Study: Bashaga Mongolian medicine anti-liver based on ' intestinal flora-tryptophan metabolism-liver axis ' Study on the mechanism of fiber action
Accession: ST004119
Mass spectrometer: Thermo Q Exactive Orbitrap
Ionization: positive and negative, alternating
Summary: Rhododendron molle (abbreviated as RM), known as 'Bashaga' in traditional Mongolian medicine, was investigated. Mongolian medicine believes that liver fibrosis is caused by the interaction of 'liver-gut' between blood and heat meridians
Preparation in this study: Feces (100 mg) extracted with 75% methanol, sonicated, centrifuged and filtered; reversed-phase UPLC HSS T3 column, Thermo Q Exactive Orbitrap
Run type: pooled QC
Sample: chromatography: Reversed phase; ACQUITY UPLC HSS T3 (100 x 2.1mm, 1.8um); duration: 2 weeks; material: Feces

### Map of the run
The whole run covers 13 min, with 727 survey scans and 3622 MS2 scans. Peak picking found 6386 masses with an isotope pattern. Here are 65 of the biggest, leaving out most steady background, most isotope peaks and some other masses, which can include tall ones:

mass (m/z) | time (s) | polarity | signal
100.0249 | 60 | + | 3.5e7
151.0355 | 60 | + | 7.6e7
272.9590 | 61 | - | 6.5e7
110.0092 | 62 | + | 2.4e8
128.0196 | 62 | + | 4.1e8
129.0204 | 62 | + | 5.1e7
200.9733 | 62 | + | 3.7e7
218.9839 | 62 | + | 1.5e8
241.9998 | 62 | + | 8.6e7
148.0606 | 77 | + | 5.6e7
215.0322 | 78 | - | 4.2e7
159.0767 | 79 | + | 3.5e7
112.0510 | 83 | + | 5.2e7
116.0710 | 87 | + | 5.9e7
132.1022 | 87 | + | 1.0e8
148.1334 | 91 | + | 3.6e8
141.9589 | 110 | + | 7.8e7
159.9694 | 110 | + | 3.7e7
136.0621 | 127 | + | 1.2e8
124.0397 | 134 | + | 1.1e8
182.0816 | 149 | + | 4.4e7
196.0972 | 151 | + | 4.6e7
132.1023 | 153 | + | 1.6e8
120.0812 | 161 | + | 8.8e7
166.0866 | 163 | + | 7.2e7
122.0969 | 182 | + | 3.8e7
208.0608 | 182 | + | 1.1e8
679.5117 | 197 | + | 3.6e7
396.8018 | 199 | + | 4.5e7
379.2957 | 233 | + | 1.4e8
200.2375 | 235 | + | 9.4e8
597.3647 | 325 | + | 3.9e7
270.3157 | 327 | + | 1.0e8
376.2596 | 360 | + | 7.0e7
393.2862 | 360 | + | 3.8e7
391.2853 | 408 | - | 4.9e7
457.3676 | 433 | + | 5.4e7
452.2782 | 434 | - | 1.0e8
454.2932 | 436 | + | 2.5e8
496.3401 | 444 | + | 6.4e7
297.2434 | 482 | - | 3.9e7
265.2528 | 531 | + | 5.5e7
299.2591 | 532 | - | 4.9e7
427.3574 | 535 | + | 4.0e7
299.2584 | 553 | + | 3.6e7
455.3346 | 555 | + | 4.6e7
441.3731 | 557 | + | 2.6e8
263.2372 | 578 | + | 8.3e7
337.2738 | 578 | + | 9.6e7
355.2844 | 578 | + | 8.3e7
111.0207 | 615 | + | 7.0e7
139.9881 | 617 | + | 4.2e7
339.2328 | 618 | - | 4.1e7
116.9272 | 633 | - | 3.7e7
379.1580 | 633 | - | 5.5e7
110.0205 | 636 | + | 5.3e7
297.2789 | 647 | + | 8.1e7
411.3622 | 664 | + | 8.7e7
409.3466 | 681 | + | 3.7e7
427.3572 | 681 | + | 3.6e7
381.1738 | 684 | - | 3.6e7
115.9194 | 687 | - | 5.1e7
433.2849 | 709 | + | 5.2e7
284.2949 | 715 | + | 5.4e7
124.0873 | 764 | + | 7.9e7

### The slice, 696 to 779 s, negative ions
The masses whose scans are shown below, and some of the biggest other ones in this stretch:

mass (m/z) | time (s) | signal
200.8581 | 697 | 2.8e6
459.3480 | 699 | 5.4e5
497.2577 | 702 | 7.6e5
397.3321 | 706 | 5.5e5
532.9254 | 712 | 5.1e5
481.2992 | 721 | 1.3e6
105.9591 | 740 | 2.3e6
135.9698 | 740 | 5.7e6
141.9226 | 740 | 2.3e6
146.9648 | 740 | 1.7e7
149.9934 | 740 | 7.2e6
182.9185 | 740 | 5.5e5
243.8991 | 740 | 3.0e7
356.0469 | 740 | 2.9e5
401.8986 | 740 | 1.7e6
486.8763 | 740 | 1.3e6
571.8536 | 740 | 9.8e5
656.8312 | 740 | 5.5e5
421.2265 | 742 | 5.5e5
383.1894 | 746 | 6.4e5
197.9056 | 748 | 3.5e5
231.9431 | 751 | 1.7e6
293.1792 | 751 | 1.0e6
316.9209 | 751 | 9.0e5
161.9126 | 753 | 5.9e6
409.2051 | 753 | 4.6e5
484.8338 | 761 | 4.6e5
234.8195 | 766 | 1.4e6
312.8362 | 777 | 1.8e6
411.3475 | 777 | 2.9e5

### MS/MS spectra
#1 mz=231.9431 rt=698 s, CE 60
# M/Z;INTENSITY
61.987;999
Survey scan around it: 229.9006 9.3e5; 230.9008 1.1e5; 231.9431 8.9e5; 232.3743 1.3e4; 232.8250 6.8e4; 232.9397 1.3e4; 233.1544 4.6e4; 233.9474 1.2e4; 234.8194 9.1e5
Reads as inorganic or metal-containing ion.

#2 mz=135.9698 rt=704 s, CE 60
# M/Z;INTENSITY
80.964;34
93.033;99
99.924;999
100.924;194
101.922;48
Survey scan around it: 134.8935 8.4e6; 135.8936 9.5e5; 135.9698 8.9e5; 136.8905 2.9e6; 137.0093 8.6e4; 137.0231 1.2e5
Reads as inorganic or metal-containing ion. The spectrum may be mixed.

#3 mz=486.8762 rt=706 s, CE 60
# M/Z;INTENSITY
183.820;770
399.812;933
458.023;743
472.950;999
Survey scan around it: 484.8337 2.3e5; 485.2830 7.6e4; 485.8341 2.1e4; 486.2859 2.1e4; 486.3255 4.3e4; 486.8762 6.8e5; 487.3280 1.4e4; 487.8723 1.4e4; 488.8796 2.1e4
Reads as inorganic or metal-containing ion.

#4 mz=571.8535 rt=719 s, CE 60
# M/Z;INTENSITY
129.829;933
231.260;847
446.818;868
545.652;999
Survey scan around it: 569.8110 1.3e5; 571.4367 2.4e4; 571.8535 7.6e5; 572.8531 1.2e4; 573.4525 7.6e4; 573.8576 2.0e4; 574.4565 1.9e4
Reads as inorganic or metal-containing ion.

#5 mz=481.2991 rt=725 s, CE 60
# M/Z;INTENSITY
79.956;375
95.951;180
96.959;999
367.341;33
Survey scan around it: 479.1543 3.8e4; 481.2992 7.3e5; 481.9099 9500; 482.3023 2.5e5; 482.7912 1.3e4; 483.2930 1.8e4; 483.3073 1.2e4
Best ion formula, uncertain: C27H45O5S-.

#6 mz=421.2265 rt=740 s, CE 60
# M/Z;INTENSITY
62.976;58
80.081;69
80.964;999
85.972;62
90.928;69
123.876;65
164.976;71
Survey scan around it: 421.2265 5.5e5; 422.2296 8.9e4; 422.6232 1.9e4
Tentatively Docusate, CCCCC(CC)COC(=O)CC(C(=O)OCC(CC)CCCC)S(=O)(=O)O (C20H38O7S, [M-H]-).

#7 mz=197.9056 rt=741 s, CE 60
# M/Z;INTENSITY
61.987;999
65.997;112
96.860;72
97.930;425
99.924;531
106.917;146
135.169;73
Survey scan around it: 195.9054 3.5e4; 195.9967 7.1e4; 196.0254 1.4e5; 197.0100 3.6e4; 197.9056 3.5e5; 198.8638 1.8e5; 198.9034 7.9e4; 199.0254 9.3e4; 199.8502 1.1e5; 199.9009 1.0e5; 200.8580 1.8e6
Reads as inorganic or metal-containing ion.

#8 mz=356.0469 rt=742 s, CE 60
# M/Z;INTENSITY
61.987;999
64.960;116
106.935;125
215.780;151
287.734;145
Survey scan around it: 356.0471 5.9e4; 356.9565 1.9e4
Reads as inorganic or metal-containing ion.

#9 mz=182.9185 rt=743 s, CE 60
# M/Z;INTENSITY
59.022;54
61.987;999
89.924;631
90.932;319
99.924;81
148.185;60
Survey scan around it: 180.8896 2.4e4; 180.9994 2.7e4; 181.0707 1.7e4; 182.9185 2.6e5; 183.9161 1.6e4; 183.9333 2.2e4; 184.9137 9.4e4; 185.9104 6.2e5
Reads as inorganic or metal-containing ion.

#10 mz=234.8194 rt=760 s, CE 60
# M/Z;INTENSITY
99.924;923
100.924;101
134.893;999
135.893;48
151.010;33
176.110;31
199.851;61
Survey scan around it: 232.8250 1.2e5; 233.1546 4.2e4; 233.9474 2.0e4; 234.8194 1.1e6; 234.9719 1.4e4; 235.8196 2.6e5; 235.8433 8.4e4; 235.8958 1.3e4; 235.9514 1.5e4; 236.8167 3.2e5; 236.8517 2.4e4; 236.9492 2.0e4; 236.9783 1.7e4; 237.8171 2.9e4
Reads as inorganic or metal-containing ion.

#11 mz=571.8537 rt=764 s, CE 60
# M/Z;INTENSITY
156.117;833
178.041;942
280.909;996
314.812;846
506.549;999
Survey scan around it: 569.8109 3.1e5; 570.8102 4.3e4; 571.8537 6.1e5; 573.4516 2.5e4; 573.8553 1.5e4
Reads as inorganic or metal-containing ion.

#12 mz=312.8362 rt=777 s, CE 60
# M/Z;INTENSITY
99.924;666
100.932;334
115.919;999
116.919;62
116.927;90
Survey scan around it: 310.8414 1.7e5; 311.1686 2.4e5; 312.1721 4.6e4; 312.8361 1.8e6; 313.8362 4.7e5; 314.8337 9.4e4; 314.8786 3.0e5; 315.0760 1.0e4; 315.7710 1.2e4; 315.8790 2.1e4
Reads as inorganic or metal-containing ion.

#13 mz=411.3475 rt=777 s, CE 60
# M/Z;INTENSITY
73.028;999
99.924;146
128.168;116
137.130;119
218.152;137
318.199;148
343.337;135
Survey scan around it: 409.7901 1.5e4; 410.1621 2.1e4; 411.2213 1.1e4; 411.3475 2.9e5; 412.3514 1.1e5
Ion formula C25H47O4-; adduct and structure open. A better scan would help confirm this.

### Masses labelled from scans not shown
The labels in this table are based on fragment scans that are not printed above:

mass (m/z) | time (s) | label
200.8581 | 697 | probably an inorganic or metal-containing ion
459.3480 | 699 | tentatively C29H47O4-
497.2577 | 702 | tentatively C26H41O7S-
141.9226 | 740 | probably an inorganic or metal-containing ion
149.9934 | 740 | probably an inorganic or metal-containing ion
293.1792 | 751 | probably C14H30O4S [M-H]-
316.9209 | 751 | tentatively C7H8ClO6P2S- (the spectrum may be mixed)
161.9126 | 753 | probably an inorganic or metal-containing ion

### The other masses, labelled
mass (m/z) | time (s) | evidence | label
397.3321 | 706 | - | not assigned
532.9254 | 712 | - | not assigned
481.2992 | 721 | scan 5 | tentatively C27H45O5S-
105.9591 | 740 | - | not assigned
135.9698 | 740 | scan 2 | probably an inorganic or metal-containing ion
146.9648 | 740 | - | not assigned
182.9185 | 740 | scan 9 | probably an inorganic or metal-containing ion
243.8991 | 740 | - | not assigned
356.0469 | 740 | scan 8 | probably an inorganic or metal-containing ion
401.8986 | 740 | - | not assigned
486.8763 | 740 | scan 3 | probably an inorganic or metal-containing ion
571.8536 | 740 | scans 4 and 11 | probably an inorganic or metal-containing ion
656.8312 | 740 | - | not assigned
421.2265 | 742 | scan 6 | tentatively Docusate, C20H38O7S [M-H]-, usually a lab contaminant
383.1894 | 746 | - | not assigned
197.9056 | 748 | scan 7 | probably an inorganic or metal-containing ion
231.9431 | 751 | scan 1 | probably an inorganic or metal-containing ion
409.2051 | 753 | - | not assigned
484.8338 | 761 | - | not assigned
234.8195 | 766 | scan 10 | probably an inorganic or metal-containing ion
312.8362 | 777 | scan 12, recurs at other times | probably an inorganic or metal-containing ion (perhaps background, or a peak's tail)
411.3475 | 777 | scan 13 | probably C25H47O4-